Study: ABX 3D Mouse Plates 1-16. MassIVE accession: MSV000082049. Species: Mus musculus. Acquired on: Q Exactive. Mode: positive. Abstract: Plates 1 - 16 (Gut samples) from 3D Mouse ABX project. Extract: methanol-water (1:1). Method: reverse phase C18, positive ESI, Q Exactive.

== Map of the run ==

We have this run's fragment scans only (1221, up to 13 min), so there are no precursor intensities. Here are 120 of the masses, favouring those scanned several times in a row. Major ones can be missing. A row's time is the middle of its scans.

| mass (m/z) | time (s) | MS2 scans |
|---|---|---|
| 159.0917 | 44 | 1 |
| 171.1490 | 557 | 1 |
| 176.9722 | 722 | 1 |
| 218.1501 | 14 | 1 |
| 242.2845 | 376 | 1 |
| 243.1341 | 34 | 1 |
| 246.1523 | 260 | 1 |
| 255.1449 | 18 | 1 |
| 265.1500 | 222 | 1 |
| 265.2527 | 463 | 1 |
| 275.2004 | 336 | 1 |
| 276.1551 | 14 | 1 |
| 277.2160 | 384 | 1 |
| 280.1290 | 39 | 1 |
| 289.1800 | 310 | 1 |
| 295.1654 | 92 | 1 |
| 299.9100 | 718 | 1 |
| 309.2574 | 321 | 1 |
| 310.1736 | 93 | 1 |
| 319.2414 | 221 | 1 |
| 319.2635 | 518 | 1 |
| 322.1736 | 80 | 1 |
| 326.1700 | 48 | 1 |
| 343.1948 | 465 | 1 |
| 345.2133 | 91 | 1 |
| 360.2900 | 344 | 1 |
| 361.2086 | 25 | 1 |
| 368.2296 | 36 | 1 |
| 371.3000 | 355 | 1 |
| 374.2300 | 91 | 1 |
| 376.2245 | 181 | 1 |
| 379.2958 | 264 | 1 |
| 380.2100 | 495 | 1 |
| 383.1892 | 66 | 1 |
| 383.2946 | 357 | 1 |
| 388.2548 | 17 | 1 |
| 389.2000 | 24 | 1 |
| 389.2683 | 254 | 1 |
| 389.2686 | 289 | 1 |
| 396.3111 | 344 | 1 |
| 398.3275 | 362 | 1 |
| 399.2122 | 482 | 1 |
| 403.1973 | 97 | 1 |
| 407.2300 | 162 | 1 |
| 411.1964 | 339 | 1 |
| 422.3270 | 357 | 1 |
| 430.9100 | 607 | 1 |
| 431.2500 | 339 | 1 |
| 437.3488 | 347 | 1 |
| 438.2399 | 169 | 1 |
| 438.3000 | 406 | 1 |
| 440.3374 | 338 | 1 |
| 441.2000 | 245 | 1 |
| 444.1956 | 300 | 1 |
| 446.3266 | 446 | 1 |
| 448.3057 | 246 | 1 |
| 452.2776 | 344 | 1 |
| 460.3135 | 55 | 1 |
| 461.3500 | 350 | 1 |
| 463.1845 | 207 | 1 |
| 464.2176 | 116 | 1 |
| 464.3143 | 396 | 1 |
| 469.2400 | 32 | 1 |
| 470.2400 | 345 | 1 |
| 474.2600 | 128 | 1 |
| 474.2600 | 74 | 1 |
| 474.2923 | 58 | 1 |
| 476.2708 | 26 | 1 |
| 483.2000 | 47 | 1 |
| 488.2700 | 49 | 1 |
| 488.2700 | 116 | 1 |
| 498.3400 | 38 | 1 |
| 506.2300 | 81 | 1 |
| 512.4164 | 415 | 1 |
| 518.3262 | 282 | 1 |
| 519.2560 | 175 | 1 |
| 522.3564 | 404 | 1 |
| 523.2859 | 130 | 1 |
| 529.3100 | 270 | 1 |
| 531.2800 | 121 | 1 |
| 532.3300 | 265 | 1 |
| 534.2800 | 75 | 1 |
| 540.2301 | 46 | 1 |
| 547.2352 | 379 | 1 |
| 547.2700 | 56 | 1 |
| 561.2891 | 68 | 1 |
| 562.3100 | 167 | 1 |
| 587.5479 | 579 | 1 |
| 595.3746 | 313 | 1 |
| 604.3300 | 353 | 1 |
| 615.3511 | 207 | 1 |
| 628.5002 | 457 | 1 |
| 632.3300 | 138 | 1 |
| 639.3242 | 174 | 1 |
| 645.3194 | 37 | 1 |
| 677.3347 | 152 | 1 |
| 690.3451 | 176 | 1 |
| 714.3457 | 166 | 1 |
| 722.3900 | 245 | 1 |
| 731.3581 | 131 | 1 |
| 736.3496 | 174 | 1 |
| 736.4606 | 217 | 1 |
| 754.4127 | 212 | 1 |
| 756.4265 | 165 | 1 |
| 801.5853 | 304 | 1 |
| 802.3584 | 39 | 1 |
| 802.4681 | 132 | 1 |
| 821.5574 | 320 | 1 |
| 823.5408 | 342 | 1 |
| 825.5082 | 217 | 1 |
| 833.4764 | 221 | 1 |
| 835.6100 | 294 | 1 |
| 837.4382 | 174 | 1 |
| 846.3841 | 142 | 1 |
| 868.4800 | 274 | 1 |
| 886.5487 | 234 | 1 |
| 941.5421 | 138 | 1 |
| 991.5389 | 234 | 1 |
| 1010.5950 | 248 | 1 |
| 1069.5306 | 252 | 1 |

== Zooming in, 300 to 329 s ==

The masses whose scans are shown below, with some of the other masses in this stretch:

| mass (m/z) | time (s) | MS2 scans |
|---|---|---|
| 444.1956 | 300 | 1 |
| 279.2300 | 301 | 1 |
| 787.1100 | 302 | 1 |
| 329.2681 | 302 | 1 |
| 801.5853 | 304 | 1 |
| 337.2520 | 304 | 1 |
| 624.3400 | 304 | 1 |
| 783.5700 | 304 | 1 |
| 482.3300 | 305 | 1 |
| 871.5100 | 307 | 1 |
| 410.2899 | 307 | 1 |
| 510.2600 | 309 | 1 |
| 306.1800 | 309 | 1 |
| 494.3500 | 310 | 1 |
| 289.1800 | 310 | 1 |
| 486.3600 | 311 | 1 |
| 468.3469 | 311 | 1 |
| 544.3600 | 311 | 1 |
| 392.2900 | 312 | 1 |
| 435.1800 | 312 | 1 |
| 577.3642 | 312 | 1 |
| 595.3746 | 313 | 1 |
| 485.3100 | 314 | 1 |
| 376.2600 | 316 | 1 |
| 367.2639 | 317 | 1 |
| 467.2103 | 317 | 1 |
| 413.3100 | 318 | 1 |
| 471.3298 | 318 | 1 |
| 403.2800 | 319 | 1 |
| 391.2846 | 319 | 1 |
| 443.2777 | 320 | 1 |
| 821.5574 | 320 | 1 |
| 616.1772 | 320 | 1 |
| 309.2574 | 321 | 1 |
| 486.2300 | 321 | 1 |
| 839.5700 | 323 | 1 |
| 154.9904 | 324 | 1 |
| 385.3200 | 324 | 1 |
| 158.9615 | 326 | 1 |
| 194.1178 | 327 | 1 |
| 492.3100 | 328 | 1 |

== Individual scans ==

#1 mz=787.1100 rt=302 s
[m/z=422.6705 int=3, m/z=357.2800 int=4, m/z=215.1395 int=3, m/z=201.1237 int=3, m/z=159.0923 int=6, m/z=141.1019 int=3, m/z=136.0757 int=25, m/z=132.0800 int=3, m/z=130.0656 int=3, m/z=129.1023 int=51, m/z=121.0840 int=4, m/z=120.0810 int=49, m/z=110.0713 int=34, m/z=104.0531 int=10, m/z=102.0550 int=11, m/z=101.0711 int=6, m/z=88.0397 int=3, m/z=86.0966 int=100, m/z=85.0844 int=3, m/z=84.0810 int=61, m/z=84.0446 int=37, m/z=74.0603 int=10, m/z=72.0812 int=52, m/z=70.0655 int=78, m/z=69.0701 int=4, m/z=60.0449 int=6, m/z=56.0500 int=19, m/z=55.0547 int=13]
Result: Small ions: 120.0810 C8H10N+, 86.0966 C5H12N+, 84.0810 C5H10N+, 72.0812 C4H10N+, 70.0655 C4H8N+. Often a marker: 120.0810 (phenylalanine immonium), 86.0966 (leucine or isoleucine immonium), 84.0810 (lysine or pipecolate immonium); isomers are possible. No confident formula. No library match.

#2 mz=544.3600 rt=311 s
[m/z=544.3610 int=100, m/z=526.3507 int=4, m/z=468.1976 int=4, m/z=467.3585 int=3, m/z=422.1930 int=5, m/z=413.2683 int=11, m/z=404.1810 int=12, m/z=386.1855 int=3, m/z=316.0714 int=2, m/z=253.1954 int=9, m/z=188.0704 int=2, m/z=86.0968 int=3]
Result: Precursor loses H2O to 526.3507. Best ion formula, uncertain: C30H51NNaO6+. This scan alone may not settle the call.
Ranked candidates for C30H51NO6 [M+Na]+:
- Leucocholic acid, CC(C)CC(NC(=O)CCC(C)C1CCC2C3C(O)CC4CC(O)CCC4(C)C3CC(O)C12C)C(=O)O 0.08
- Ile-CA, CCC(C)C(NC(=O)CCC(C)C1CCC2C3C(O)CC4CC(O)CCC4(C)C3CC(O)C12C)C(=O)O 0.06
- something else 0.86

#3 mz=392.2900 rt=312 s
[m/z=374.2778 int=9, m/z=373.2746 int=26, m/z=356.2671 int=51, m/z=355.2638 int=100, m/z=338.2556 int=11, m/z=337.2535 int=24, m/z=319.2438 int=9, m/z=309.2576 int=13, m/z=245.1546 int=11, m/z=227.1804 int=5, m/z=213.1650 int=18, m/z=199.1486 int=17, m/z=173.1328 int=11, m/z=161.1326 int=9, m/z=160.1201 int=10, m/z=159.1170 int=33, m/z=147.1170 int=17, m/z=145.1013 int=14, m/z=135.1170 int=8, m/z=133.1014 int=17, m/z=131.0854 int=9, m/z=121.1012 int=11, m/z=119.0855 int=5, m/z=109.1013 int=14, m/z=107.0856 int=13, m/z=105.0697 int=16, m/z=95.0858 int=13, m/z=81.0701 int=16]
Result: Small ions: 159.1170 C12H15+, 147.1170 C11H15+, 133.1014 C10H13+, 105.0697 C8H9+, 81.0701 C6H9+. No confident formula. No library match.

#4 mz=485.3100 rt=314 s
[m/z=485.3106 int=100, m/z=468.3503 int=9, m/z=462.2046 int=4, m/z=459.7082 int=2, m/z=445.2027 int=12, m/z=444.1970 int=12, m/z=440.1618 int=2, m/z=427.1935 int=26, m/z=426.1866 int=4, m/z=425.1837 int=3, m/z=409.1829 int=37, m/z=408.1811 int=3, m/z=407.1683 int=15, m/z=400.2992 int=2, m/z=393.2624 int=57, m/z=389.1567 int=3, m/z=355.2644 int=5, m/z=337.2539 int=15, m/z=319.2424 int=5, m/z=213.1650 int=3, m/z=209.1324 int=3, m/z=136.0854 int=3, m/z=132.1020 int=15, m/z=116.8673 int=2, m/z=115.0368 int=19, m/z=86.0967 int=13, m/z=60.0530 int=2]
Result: Small ions: 132.1020 C6H14NO2+, 86.0967 C5H12N+. Often a marker: 86.0967 (leucine or isoleucine immonium); isomers are possible. No confident formula. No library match.

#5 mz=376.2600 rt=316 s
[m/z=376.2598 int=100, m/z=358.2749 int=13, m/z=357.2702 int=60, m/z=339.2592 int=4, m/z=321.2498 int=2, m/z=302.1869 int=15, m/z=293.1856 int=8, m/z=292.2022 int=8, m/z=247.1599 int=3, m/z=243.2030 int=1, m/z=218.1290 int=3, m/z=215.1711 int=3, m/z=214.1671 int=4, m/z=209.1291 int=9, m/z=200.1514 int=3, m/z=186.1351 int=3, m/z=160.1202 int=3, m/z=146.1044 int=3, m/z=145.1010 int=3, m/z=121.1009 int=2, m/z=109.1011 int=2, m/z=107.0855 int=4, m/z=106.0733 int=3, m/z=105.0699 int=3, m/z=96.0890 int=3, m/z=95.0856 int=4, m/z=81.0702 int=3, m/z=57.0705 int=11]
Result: Assigned ions: 302.1869 C17H24N3O2+, 209.1291 C11H17N2O2+, 57.0705 C4H9+. Best ion formula, uncertain: C21H34N3O3+.

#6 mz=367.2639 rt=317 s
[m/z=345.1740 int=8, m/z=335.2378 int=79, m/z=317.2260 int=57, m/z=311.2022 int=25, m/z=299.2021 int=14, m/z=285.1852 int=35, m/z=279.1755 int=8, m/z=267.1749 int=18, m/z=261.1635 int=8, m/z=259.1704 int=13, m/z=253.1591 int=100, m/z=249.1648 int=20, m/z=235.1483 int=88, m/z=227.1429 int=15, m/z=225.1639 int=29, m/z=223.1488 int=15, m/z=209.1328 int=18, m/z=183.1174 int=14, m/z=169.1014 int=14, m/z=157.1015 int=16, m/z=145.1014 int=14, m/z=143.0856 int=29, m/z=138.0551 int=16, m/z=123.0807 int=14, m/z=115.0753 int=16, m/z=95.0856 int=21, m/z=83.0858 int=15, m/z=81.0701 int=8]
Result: Precursor loses CH4O to 335.2378, C4H8 to 311.2022, C5H8 to 299.2021. Likely formula C25H38O4 ([M+H-2H2O]+, ion C25H35O2+). Class: Steroids and steroid derivatives.

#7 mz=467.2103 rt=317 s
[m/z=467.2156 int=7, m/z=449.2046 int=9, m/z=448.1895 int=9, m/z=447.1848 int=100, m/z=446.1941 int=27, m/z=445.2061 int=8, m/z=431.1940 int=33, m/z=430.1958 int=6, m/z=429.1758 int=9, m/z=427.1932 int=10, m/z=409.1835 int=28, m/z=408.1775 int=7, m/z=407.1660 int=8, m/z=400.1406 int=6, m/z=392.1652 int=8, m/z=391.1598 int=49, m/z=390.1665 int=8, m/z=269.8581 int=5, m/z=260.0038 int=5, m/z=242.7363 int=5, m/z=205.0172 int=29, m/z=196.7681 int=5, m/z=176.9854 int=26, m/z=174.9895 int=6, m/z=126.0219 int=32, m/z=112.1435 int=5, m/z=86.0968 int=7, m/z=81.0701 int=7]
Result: Small ions: 86.0968 C5H12N+, 81.0701 C6H9+. No confident formula. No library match.

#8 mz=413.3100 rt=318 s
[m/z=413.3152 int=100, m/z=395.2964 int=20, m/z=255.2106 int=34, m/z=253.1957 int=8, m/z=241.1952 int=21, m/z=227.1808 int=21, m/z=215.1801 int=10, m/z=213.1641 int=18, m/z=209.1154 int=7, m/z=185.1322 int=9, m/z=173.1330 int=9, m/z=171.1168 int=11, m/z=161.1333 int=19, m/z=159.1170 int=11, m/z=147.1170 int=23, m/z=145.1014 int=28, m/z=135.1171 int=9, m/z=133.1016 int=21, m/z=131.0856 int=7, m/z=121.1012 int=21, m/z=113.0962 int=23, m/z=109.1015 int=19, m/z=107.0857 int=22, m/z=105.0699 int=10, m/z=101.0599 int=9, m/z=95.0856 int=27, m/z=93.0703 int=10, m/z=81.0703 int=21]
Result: Small ions: 147.1170 C11H15+, 145.1014 C11H13+, 113.0962 C7H13O+, 107.0857 C8H11+, 95.0856 C7H11+. Candidate ion formulas, none certain: C24H45O3S+, score 0.10. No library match.

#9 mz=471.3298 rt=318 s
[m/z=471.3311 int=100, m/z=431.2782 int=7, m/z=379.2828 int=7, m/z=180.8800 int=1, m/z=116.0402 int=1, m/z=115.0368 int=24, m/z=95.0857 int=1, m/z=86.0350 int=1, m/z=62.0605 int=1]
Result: Fragments: 379.2828 C21H40NaO4+, 115.0368 C3H8NaO3+. Likely formula C24H48O7 ([M+Na]+, ion C24H48NaO7+).

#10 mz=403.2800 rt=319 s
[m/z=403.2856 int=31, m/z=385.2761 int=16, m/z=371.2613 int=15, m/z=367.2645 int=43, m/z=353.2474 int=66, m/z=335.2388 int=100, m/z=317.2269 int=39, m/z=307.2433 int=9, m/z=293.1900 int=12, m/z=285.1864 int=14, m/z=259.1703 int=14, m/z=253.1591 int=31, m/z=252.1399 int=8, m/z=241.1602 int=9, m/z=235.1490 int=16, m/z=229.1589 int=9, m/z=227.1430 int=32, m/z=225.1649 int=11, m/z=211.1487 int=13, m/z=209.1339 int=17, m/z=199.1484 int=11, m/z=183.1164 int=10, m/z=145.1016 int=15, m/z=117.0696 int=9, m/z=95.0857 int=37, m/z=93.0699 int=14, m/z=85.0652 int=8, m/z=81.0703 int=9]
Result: Small ions: 145.1016 C11H13+, 117.0696 C9H9+, 95.0857 C7H11+, 93.0699 C7H9+, 81.0703 C6H9+. No confident formula. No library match.

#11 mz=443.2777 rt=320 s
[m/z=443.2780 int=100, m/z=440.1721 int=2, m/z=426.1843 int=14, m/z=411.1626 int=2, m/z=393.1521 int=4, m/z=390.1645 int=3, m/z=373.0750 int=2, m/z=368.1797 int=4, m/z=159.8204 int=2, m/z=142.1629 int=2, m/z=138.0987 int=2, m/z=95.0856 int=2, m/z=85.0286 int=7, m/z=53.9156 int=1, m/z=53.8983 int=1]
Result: Small ions: 95.0856 C7H11+, 85.0286 C4H5O2+. No confident formula. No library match.

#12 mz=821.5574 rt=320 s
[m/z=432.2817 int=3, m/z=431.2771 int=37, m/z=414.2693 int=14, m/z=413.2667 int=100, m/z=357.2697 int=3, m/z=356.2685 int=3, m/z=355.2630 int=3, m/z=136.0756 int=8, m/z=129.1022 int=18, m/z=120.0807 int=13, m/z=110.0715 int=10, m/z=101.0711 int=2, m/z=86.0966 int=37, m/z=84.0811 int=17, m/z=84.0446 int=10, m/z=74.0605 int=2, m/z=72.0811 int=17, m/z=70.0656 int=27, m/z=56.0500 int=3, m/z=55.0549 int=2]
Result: Small ions: 120.0807 C8H10N+, 86.0966 C5H12N+, 84.0811 C5H10N+, 72.0811 C4H10N+, 70.0656 C4H8N+. Often a marker: 86.0966 (leucine or isoleucine immonium), 84.0811 (lysine or pipecolate immonium), 70.0656 (proline immonium); isomers are possible. No confident formula. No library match.

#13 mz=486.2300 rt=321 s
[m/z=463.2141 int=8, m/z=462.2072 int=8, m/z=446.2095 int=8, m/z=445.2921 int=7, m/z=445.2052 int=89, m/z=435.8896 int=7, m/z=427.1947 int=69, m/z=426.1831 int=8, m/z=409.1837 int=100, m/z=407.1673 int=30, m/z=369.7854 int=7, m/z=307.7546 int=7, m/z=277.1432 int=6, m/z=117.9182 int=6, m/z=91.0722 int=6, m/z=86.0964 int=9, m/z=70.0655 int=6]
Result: Small ions: 86.0964 C5H12N+, 70.0655 C4H8N+. Candidate ion formulas, none certain: C18H36N3O12+, score 0.22. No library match.

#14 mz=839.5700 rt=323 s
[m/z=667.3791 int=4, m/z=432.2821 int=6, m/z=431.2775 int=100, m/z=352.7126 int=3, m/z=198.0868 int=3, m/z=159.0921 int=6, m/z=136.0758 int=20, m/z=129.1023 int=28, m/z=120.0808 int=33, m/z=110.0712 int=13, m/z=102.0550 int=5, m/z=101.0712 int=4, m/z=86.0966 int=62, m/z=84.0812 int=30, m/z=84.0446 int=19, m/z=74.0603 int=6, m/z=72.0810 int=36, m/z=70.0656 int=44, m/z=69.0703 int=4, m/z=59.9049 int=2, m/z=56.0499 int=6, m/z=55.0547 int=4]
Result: Small ions: 120.0808 C8H10N+, 86.0966 C5H12N+, 84.0812 C5H10N+, 72.0810 C4H10N+, 70.0656 C4H8N+. Often a marker: 120.0808 (phenylalanine immonium), 86.0966 (leucine or isoleucine immonium), 84.0812 (lysine or pipecolate immonium); isomers are possible. No confident formula. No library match.

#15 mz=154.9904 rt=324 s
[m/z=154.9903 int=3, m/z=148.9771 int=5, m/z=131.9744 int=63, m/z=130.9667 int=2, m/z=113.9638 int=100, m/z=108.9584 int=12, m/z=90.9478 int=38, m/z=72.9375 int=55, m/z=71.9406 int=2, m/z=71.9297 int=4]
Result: Likely inorganic or metal-containing ion.

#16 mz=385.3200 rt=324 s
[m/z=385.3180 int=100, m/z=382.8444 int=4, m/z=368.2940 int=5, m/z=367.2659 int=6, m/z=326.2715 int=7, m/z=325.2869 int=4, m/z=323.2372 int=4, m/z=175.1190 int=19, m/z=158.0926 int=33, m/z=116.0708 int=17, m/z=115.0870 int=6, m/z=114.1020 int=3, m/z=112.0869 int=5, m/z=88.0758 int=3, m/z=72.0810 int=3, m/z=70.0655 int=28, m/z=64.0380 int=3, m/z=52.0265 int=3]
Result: Precursor loses NH3 to 368.2940. Peaks explained: 175.1190 C6H15N4O2+, 158.0926 C6H12N3O2+, 116.0708 C5H10NO2+, 70.0655 C4H8N+. Tentatively C14:0 N-Acyl Arginine, CCCCCCCCCCCCCC(=O)NC(CCCN=C(N)N)C(=O)O or a related isomer (C20H40N4O3, [M+H]+).

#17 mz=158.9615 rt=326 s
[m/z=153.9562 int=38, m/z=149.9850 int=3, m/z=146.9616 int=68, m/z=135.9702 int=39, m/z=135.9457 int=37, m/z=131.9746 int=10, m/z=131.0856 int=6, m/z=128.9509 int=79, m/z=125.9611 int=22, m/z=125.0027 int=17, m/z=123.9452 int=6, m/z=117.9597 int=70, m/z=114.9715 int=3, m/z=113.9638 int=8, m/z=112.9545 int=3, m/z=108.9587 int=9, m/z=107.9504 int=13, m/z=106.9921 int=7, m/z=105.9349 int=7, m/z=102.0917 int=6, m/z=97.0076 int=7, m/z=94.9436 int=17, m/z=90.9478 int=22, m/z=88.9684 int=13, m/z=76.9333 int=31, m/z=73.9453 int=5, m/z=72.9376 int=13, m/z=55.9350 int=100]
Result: Likely salt cluster ion.

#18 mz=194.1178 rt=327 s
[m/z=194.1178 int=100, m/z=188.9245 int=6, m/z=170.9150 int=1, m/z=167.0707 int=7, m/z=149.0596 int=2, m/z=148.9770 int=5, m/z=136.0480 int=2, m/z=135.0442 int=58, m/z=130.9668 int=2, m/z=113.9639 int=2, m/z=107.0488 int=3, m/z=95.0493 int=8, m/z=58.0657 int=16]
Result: Precursor loses C3H9N to 135.0442. [M]+ of C11H16NO2; best candidate, uncertain: (4-carboxyphenyl)methyl-trimethylazanium, C[N+](C)(C)Cc1ccc(C(=O)O)cc1.
Ranked candidates for C11H16NO2 [M]+:
- (4-carboxyphenyl)methyl-trimethylazanium, C[N+](C)(C)Cc1ccc(C(=O)O)cc1 0.55
- (3-carboxyphenyl)methyl-trimethylazanium, C[N+](C)(C)Cc1cccc(C(=O)O)c1 0.06
- something else 0.39

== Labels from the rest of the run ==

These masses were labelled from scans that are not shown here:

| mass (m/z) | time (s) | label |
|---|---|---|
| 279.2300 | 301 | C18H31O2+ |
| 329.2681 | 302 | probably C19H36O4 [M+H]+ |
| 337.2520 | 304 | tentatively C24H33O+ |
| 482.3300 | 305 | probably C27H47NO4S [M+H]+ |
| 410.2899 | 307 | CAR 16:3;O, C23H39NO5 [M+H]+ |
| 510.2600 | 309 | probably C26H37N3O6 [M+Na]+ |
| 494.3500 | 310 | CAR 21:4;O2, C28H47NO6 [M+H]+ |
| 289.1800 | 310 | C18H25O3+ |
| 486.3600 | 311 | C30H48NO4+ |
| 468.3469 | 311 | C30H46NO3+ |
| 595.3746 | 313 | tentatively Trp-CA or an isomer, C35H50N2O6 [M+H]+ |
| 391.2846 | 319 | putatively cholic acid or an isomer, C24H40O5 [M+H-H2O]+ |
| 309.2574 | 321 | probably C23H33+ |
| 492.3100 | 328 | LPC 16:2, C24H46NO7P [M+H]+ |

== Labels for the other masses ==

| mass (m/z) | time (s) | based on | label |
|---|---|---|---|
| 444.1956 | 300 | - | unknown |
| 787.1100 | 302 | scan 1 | unknown |
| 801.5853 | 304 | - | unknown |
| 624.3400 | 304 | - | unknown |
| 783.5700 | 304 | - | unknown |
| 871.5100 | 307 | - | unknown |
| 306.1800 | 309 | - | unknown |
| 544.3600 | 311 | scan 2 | tentatively C30H51NNaO6+ |
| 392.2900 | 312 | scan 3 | unknown |
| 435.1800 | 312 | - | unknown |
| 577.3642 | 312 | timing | probably [M+H-H2O]+ of the molecule that gives 595.3746 (tentatively Trp-CA or an isomer) |
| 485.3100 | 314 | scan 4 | unknown |
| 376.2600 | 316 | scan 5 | tentatively C21H34N3O3+ |
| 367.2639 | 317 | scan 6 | probably C25H38O4 [M+H-2H2O]+ |
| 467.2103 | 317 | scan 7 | unknown |
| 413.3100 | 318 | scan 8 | unknown |
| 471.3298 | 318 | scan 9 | probably C24H48O7 [M+Na]+ |
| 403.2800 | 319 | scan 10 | unknown |
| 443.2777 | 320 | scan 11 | unknown |
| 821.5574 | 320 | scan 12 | unknown |
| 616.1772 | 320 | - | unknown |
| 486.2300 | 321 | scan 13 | unknown |
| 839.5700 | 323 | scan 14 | unknown |
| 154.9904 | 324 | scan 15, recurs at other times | probably an inorganic or metal-containing ion (perhaps background, or a peak's tail) |
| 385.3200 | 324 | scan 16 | tentatively C14:0 N-Acyl Arginine or an isomer, C20H40N4O3 [M+H]+ |
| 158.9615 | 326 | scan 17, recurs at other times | probably a salt cluster ion (perhaps background, or a peak's tail) |
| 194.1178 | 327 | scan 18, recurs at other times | tentatively (4-carboxyphenyl)methyl-trimethylazanium, C11H16NO2 [M]+, usually a lab contaminant (perhaps background, or a peak's tail) |

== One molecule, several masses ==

- At 313 s, 2 masses probably come from one molecule, tentatively Trp-CA or an isomer (C35H50N2O6): 595.3746 [M+H]+ and 577.3642 [M+H-H2O]+.